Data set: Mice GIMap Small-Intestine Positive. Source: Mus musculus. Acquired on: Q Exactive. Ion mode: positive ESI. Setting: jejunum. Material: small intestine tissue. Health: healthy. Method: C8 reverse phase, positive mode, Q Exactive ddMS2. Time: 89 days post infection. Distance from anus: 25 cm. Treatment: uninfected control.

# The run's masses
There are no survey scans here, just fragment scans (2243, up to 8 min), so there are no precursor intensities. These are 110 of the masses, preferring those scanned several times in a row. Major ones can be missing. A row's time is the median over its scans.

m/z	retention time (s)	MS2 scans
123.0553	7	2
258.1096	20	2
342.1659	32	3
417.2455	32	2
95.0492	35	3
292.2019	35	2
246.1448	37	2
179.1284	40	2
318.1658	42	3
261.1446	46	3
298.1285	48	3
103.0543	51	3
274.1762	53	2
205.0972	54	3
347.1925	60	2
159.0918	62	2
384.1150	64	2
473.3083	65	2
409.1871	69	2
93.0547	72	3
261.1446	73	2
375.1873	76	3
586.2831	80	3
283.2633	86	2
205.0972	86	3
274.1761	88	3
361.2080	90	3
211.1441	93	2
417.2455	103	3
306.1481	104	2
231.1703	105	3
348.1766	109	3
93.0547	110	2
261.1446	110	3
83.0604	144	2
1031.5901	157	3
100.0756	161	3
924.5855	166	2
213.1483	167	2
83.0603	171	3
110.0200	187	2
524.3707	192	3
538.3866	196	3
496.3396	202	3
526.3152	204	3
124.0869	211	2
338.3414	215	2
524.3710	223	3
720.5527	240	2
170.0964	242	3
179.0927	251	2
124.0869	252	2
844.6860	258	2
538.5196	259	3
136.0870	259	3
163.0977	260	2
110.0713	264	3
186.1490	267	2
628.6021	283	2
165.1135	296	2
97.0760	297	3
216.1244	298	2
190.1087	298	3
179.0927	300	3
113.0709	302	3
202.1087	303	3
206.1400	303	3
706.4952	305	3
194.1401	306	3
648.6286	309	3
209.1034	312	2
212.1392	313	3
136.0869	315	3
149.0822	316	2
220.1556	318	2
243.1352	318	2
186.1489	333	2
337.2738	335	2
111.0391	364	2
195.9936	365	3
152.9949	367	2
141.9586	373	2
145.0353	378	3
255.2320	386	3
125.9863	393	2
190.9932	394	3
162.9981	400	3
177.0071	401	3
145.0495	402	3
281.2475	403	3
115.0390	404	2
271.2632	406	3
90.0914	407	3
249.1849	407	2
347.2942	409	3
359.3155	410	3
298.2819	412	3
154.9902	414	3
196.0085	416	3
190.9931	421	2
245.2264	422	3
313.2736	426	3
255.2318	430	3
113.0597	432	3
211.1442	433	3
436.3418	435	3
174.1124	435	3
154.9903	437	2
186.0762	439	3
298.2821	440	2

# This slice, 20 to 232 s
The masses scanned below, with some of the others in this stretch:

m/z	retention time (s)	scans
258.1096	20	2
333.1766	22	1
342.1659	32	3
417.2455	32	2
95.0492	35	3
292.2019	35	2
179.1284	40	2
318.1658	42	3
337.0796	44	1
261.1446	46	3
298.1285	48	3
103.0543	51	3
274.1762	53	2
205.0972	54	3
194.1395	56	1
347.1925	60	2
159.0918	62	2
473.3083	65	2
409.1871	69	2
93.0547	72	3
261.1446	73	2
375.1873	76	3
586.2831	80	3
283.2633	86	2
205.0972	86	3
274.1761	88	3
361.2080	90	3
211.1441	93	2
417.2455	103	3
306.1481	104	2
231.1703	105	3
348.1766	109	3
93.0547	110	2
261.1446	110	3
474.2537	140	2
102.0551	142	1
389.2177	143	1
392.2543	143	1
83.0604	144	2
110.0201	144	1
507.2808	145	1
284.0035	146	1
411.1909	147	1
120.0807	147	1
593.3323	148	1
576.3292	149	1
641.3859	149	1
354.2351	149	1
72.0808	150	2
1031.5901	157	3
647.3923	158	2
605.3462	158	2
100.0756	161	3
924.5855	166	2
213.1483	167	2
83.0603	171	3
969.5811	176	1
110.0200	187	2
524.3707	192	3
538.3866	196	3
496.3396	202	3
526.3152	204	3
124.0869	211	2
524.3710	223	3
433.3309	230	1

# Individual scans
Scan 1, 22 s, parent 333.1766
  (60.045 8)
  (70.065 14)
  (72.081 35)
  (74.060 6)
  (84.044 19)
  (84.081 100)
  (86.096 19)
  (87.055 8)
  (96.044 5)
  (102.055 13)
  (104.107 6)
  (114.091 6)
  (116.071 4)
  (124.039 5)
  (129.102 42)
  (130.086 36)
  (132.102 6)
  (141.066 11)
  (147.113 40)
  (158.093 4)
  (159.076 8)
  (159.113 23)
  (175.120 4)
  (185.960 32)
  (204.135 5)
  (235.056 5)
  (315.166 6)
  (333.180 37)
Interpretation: Ion formula probably C13H25N4O6+.
Fragment ions:
60.045 C2H6NO+
70.065 C4H8N+
72.081 C4H10N+
74.060 C3H8NO+
84.044 C4H6NO+
84.081 C5H10N+
86.096 C5H12N+
87.055 C3H7N2O+
96.044 C5H6NO+
102.055 C4H8NO2+
104.107 C5H14NO+
114.091 C6H12NO+
116.071 C5H10NO2+
124.039 C6H6NO2+
129.102 C6H13N2O+
130.086 C6H12NO2+
132.102 C6H14NO2+
141.066 C6H9N2O2+
147.113 C6H15N2O2+
158.093 C6H12N3O2+
159.076 C6H11N2O3+
159.113 C7H15N2O2+
175.120 C6H15N4O2+
204.135 C8H18N3O3+
315.166 C13H23N4O5+ (H2O lost)
333.180 C13H25N4O6+ (precursor)

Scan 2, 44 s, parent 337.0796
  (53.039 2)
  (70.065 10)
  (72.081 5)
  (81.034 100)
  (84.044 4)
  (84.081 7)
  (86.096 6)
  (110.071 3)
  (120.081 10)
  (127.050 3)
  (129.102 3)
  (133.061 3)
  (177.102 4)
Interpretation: Tentatively COP(=O)(O)OC1CC(n2cc(C)c(=O)[nH]c2=O)OC1CO (C11H17N2O8P, [M+H]+).
Fragment ions:
70.065 C4H8N+
72.081 C4H10N+
81.034 C5H5O+
84.044 C4H6NO+
84.081 C5H10N+
86.096 C5H12N+
120.081 C8H10N+
Chance of each structure for C11H17N2O8P [M+H]+:
COP(=O)(O)OC1CC(n2cc(C)c(=O)[nH]c2=O)OC1CO: 0.51
Cc1cn(C2CC(O)C(C)(OCP(=O)(O)O)O2)c(=O)[nH]c1=O: 0.06
COP(=O)(O)OCC1OC(n2cc(C)c(=O)[nH]c2=O)CC1O: 0.05
not listed: 0.38

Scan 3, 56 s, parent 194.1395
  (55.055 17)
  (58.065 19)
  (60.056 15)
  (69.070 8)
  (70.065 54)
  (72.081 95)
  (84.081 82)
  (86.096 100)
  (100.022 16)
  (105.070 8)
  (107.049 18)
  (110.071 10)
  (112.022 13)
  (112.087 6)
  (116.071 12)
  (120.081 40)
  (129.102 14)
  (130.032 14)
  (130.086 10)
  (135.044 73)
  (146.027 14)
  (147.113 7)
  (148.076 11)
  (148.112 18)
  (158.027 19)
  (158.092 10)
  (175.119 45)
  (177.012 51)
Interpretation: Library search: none. Tentative formulas, best first: C9H16N5+ 0.14. By mass alone: 147.113 C6H15N2O2+, 129.102 C6H13N2O+, 120.081 C8H10N+, 112.087 C5H10N3+, 110.071 C5H8N3+, 86.096 C5H12N+, 72.081 C4H10N+, 58.065 C3H8N+. Commonly read as 120.081 (phenylalanine immonium), 86.096 (leucine or isoleucine immonium), though other structures fit.

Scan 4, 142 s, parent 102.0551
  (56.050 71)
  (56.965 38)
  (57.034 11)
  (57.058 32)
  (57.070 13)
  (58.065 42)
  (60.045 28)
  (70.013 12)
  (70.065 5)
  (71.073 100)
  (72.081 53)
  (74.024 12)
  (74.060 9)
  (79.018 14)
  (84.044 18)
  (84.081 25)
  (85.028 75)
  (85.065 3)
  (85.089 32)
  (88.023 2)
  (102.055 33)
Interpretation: Ion formula probably C4H8NO2+. Possibly formed in the source.
Fragment ions:
56.050 C3H6N+ (CH2O2 lost)
57.034 C3H5O+ (CH3NO lost)
58.065 C3H8N+ (CO2 lost)
60.045 C2H6NO+ (C2H2O lost)
74.024 C2H4NO2+ (C2H4 lost)
74.060 C3H8NO+ (CO lost)
84.044 C4H6NO+ (H2O lost)
85.028 C4H5O2+ (NH3 lost)
102.055 C4H8NO2+ (precursor)

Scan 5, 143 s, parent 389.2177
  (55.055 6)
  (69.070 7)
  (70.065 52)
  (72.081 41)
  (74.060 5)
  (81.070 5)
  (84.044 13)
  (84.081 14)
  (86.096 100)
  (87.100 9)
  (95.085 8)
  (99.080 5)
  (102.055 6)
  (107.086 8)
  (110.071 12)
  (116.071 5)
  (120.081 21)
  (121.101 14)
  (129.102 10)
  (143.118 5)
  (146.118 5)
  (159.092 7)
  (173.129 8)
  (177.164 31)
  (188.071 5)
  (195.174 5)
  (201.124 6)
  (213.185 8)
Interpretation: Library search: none. Tentative formulas, best first: C20H29N4O4+ 0.31. By mass alone: 173.129 C8H17N2O2+, 159.092 C10H11N2+, 146.118 C7H16NO2+, 143.118 C7H15N2O+, 129.102 C6H13N2O+, 121.101 C9H13+, 120.081 C8H10N+, 116.071 C5H10NO2+, 110.071 C5H8N3+, 107.086 C8H11+, 102.055 C4H8NO2+, 95.085 C7H11+, 86.096 C5H12N+, 84.081 C5H10N+, 84.044 C4H6NO+, 74.060 C3H8NO+, 72.081 C4H10N+, 70.065 C4H8N+, 69.070 C5H9+, 55.055 C4H7+. Commonly read as 120.081 (phenylalanine immonium), 86.096 (leucine or isoleucine immonium), 70.065 (proline immonium), though other structures fit.

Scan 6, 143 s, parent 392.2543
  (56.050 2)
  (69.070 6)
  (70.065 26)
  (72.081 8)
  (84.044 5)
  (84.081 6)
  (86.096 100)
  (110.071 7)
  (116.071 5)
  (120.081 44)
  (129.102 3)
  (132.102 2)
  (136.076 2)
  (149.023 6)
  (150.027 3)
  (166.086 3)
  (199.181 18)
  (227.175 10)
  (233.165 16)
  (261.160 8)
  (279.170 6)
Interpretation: Ion C21H34N3O4+, likely [M+H]+ of C21H33N3O4; structure open.
Fragment ions:
69.070 C5H9+
70.065 C4H8N+
72.081 C4H10N+
84.044 C4H6NO+
84.081 C5H10N+
86.096 C5H12N+
110.071 C5H8N3+
116.071 C5H10NO2+
120.081 C8H10N+
149.023 C8H5O3+
199.181 C11H23N2O+
227.175 C12H23N2O2+
233.165 C14H21N2O+
261.160 C15H21N2O2+
279.170 C15H23N2O3+
Chance of each structure for C21H33N3O4 [M+H]+:
Ile-Phe-Ile, CCC(C)C(N)C(=O)NC(Cc1ccccc1)C(=O)NC(C(=O)O)C(C)CC: 0.09
Leu-Phe-Ile, CCC(C)C(NC(=O)C(Cc1ccccc1)NC(=O)C(N)CC(C)C)C(=O)O: 0.07
Leu-Phe-Leu, CC(C)CC(N)C(=O)NC(Cc1ccccc1)C(=O)NC(CC(C)C)C(=O)O: 0.05
Ile-Phe-Leu, CCC(C)C(N)C(=O)NC(Cc1ccccc1)C(=O)NC(CC(C)C)C(=O)O: 0.03
not listed: 0.76

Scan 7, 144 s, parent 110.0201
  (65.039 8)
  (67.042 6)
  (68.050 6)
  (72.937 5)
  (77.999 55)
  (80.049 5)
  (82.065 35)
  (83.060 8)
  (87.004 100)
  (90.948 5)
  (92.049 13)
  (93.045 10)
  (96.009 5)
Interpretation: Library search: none. Formula: undetermined. By mass alone: 65.039 C5H5+.

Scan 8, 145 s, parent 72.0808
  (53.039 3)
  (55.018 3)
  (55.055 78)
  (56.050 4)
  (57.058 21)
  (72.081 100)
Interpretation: Ion formula C4H10N+; adduct and structure open. Possibly formed in the source.
Fragment ions:
55.055 C4H7+ (NH3 lost)
56.050 C3H6N+ (CH4 lost)
72.081 C4H10N+ (precursor)

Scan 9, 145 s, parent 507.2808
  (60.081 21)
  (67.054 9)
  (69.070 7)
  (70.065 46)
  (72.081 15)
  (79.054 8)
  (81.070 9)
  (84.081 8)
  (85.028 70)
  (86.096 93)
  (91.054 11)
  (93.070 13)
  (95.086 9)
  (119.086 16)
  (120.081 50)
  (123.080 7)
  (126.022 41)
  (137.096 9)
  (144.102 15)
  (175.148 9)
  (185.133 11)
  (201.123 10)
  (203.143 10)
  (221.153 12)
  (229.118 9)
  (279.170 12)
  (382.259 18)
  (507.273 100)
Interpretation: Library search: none. Tentative formulas, best first: C25H39N4O7+ 0.17. By mass alone: 144.102 C7H14NO2+, 137.096 C9H13O+, 123.080 C8H11O+, 120.081 C8H10N+, 119.086 C9H11+, 95.086 C7H11+, 93.070 C7H9+, 91.054 C7H7+, 86.096 C5H12N+, 85.028 C4H5O2+, 84.081 C5H10N+, 81.070 C6H9+, 79.054 C6H7+, 72.081 C4H10N+, 70.065 C4H8N+, 69.070 C5H9+, 67.054 C5H7+, 60.081 C3H10N+. Commonly read as 120.081 (phenylalanine immonium), 86.096 (leucine or isoleucine immonium), 85.028 (the acylcarnitine marker), though other structures fit.

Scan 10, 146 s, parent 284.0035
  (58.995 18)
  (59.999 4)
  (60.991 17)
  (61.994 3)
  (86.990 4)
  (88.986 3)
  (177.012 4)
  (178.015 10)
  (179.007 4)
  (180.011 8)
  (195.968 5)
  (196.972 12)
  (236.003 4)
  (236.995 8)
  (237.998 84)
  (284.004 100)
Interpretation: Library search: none. Tentative formulas, best first: C11H10NO4S2+ 0.12. Losses from the precursor: CH2O2 to 237.998.

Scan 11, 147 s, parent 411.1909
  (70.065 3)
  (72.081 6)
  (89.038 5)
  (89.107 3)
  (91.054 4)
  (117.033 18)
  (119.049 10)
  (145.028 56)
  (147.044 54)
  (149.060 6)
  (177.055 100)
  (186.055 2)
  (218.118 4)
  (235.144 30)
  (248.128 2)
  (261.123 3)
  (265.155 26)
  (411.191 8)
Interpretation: [M+H]+ of C23H26N2O5, probably COc1cc(C=CC(=O)NCCCCNC(=O)C=Cc2ccc(O)cc2)ccc1O.
Fragment ions:
72.081 C4H10N+
89.038 C7H5+
117.033 C8H5O+
119.049 C8H7O+ (piece *C=Cc1ccc(O)cc1)
145.028 C9H5O2+
147.044 C9H7O2+ coumaroyl acylium
149.060 C9H9O2+
177.055 C10H9O3+ feruloyl acylium
218.118 C13H16NO2+ (piece *CCCCNC(=O)C=Cc1ccc(O)cc1)
235.144 C13H19N2O2+ (piece *NCCCCNC(=O)C=Cc1ccc(O)cc1)
265.155 C14H21N2O3+
411.191 C23H27N2O5+ (precursor)
Chance of each structure for C23H26N2O5 [M+H]+:
COc1cc(C=CC(=O)NCCCCNC(=O)C=Cc2ccc(O)cc2)ccc1O: 0.73
Coumaroyl feruloylputrescine, COc1cc(C=CC(=O)N(CCCCN)C(=O)C=Cc2ccc(O)cc2)ccc1O: 0.04
not listed: 0.23

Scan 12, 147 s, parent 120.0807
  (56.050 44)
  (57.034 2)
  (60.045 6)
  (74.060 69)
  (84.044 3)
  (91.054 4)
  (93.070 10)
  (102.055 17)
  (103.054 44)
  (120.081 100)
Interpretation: Ion formula C8H10N+; adduct and structure open. Possibly formed in the source.
Fragment ions:
56.050 C3H6N+ (C5H4 lost)
91.054 C7H7+ (CH3N lost)
93.070 C7H9+ (HCN lost)
103.054 C8H7+ (NH3 lost)
120.081 C8H10N+ (precursor)

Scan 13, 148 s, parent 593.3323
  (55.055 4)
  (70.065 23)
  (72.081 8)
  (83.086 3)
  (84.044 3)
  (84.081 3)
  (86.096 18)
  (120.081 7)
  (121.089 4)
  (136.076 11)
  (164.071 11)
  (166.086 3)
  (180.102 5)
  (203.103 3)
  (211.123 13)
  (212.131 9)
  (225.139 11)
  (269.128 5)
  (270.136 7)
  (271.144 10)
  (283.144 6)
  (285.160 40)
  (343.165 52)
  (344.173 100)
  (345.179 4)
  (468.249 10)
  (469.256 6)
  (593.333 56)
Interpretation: Ion C33H45N4O6+, likely [M+H]+ of C33H44N4O6; structure open. Class: Tetrapyrroles and derivatives.
Fragment ions:
70.065 C4H8N+
72.081 C4H10N+
86.096 C5H12N+
120.081 C8H10N+
136.076 C8H10NO+
164.071 C9H10NO2+
180.102 C10H14NO2+
211.123 C14H15N2+
225.139 C15H17N2+
269.128 C16H17N2O2+
271.144 C16H19N2O2+
283.144 C17H19N2O2+
285.160 C17H21N2O2+
343.165 C19H23N2O4+
344.173 C19H24N2O4+•
468.249 C26H34N3O5+
593.333 C33H45N4O6+ (precursor)
Chance of each structure for C33H44N4O6 [M+H]+:
CCC1=C(C)C(CC2=NC(=Cc3[nH]c(CC4NC(=O)C(C)C4CC)c(C)c3CCC(=O)O)C(CCC(=O)O)=C2C)NC1=O (in silico): 0.17
not listed: 0.83

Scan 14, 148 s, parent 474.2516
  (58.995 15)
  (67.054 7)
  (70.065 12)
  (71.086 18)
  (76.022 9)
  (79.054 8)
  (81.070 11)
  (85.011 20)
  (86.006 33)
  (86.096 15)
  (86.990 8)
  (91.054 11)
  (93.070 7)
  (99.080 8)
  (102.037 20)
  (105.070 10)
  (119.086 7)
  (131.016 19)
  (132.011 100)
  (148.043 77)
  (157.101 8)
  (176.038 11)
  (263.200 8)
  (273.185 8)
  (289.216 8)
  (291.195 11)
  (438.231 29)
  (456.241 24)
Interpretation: Ion C23H40NO7S+, likely [M+H]+ of C23H39NO7S; structure open. Class: Carboxylic acids and derivatives.
Fragment ions:
58.995 C2H3S+
67.054 C5H7+
70.065 C4H8N+
71.086 C5H11+
76.022 C2H6NS+
79.054 C6H7+
81.070 C6H9+
85.011 C4H5S+
86.006 C3H4NS+
86.096 C5H12N+
86.990 C3H3OS+
91.054 C7H7+
93.070 C7H9+
99.080 C6H11O+
102.037 C4H8NS+
105.070 C8H9+
119.086 C9H11+
131.016 C5H7O2S+
132.011 C4H6NO2S+
148.043 C5H10NO2S+
157.101 C12H13+
176.038 C6H10NO3S+
263.200 C17H27O2+
273.185 C18H25O2+
289.216 C19H29O2+
291.195 C18H27O3+
438.231 C23H36NO5S+ (2 H2O lost)
456.241 C23H38NO6S+ (H2O lost)

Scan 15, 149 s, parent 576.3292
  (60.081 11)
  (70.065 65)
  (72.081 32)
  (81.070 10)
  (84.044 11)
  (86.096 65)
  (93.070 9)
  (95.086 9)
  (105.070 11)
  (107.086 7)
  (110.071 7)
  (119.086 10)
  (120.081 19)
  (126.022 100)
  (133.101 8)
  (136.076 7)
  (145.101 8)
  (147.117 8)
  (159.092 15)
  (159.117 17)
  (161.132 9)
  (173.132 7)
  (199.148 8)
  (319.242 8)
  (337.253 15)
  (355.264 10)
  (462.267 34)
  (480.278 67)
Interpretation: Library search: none. Formula: undetermined. By mass alone: 173.132 C13H17+, 161.132 C12H17+, 159.117 C12H15+, 159.092 C10H11N2+, 147.117 C11H15+, 145.101 C11H13+, 136.076 C8H10NO+, 133.101 C10H13+, 120.081 C8H10N+, 119.086 C9H11+, 110.071 C5H8N3+, 107.086 C8H11+, 105.070 C8H9+, 95.086 C7H11+, 93.070 C7H9+, 86.096 C5H12N+, 84.044 C4H6NO+, 81.070 C6H9+, 72.081 C4H10N+, 70.065 C4H8N+, 60.081 C3H10N+. Commonly read as 120.081 (phenylalanine immonium), 86.096 (leucine or isoleucine immonium), 70.065 (proline immonium), though other structures fit.

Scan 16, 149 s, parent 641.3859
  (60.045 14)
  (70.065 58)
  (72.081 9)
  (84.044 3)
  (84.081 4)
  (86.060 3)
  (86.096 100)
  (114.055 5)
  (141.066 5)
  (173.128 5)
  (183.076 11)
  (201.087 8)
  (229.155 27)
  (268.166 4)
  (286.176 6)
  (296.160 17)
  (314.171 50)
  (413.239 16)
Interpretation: Ion C30H53N6O9+, likely [M+H]+ of C30H52N6O9; structure open.
Fragment ions:
60.045 C2H6NO+
70.065 C4H8N+
72.081 C4H10N+
84.081 C5H10N+
86.096 C5H12N+
114.055 C5H8NO2+
141.066 C6H9N2O2+
173.128 C8H17N2O2+
183.076 C8H11N2O3+
201.087 C8H13N2O4+
229.155 C11H21N2O3+
286.176 C13H24N3O4+
296.160 C14H22N3O4+
314.171 C14H24N3O5+
413.239 C19H33N4O6+

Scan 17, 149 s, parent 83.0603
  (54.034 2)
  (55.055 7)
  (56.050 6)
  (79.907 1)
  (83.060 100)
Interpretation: Ion C4H7N2+, likely [M+H]+ of C4H6N2; structure open.

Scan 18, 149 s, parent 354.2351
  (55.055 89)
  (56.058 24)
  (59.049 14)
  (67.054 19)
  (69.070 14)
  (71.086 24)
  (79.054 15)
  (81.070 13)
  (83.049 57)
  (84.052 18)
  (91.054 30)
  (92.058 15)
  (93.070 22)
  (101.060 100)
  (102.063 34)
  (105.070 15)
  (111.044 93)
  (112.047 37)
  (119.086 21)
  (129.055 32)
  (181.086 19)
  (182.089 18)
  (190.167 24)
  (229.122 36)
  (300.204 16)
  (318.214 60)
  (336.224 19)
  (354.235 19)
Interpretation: Ion formula probably C20H33O5+. The selected precursor is its M+1 isotope peak.

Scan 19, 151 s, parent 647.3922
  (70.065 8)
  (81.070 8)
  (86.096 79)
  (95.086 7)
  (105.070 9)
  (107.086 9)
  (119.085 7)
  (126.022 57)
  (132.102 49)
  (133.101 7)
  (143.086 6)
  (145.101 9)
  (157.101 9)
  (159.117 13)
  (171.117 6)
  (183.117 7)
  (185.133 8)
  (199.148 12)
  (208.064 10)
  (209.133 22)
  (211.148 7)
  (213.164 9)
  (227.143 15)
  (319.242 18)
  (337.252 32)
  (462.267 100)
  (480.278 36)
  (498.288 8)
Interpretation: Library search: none. Formula: undetermined. By mass alone: 171.117 C13H15+, 159.117 C12H15+, 157.101 C12H13+, 145.101 C11H13+, 143.086 C11H11+, 133.101 C10H13+, 132.102 C6H14NO2+, 119.085 C9H11+, 107.086 C8H11+, 105.070 C8H9+, 95.086 C7H11+, 86.096 C5H12N+, 81.070 C6H9+, 70.065 C4H8N+. Commonly read as 86.096 (leucine or isoleucine immonium), though other structures fit.

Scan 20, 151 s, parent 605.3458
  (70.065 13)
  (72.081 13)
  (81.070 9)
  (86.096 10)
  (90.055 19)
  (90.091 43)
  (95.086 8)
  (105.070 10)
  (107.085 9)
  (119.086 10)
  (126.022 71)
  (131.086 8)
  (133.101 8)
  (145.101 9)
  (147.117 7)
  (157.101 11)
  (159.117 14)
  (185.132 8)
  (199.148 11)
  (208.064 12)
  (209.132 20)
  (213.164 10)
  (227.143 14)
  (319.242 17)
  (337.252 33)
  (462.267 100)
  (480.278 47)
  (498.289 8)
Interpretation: Ion formula probably C29H53N2O9S+.
Fragment ions:
70.065 C4H8N+
72.081 C4H10N+
81.070 C6H9+
86.096 C5H12N+
90.055 C3H8NO2+
90.091 C4H12NO+
95.086 C7H11+
105.070 C8H9+
107.085 C8H11+
119.086 C9H11+
126.022 C2H8NO3S+
131.086 C10H11+
133.101 C10H13+
145.101 C11H13+
147.117 C11H15+
157.101 C12H13+
159.117 C12H15+
185.132 C14H17+
199.148 C15H19+
208.064 C7H14NO4S+
213.164 C16H21+
227.143 C16H19O+
337.252 C16H37N2O3S+
462.267 C26H40NO4S+
480.278 C26H42NO5S+
498.289 C26H44NO6S+

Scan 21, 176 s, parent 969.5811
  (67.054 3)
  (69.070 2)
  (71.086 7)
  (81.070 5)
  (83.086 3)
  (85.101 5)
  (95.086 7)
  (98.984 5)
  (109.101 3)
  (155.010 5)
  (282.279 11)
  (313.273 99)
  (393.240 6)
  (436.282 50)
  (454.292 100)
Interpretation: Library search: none. Formula: undetermined. By mass alone: 95.086 C7H11+, 81.070 C6H9+, 71.086 C5H11+.

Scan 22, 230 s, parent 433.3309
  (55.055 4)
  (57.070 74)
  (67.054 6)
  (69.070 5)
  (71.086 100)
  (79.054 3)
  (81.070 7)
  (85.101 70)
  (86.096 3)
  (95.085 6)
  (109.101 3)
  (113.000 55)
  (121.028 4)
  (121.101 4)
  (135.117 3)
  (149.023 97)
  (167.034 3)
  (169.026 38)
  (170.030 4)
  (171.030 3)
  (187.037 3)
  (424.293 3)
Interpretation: [M+H]+ of C27H44O4; a weak lead is CCCCCCCCCCOC(=O)c1ccccc1C(=O)OCCC(C)CC(C)(C)C or something close to it.
Fragment ions:
57.070 C4H9+
67.054 C5H7+
69.070 C5H9+
71.086 C5H11+
81.070 C6H9+
85.101 C6H13+
95.085 C7H11+
121.101 C9H13+
149.023 C8H5O3+

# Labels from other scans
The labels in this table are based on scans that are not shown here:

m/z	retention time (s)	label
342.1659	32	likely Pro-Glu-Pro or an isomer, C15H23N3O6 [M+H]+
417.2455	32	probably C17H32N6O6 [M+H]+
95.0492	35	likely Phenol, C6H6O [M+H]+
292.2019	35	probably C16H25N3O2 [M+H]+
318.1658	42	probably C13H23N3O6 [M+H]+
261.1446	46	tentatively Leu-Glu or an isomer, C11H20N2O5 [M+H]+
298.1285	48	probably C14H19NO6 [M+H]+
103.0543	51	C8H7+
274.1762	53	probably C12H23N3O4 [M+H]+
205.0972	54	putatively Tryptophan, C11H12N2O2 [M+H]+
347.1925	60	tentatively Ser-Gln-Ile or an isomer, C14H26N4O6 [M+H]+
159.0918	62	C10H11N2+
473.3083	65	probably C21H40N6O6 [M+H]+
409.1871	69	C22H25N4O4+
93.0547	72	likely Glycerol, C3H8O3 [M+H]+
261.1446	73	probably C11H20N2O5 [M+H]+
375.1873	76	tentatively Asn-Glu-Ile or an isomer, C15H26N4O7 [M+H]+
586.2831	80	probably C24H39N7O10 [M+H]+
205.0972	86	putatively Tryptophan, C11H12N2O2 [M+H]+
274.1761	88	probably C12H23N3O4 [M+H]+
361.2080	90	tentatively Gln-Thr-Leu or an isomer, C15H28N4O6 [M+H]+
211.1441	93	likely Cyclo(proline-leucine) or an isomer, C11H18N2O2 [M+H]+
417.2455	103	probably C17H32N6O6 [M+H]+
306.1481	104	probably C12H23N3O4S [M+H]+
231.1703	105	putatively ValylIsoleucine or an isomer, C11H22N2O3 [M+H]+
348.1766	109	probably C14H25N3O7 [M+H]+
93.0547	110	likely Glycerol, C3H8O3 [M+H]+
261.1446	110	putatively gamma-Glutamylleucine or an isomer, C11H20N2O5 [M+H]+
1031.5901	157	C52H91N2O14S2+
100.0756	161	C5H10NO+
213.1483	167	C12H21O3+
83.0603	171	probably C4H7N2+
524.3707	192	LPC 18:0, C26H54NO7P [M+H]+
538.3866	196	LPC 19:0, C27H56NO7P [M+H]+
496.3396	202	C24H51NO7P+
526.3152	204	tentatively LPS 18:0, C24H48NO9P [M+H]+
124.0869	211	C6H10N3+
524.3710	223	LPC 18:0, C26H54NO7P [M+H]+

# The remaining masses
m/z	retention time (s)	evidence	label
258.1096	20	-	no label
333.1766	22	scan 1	tentatively C13H25N4O6+
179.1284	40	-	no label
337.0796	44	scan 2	tentatively COP(=O)(O)OC1CC(n2cc(C)c(=O)[nH]c2=O)OC1CO, C11H17N2O8P [M+H]+
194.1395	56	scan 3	no label
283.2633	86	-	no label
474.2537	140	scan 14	probably C23H39NO7S [M+H]+
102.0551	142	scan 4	tentatively C4H8NO2+
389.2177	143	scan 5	no label
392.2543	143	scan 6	probably C21H33N3O4 [M+H]+
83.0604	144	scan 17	probably C4H6N2 [M+H]+
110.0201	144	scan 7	no label
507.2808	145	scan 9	no label
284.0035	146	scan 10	no label
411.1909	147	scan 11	likely COc1cc(C=CC(=O)NCCCCNC(=O)C=Cc2ccc(O)cc2)ccc1O, C23H26N2O5 [M+H]+
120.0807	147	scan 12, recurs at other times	C8H10N+ (perhaps background, or a peak's tail)
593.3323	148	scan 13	probably C33H44N4O6 [M+H]+
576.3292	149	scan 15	no label
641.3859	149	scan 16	probably C30H52N6O9 [M+H]+
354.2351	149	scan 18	perhaps an isotope peak of C20H33O5+
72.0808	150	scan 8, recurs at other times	C4H10N+ (perhaps background, or a peak's tail)
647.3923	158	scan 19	no label
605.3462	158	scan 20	tentatively C29H53N2O9S+
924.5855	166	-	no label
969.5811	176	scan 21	no label
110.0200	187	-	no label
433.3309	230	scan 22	tentatively CCCCCCCCCCOC(=O)c1ccccc1C(=O)OCCC(C)CC(C)(C)C or an isomer, C27H44O4 [M+H]+, usually a lab contaminant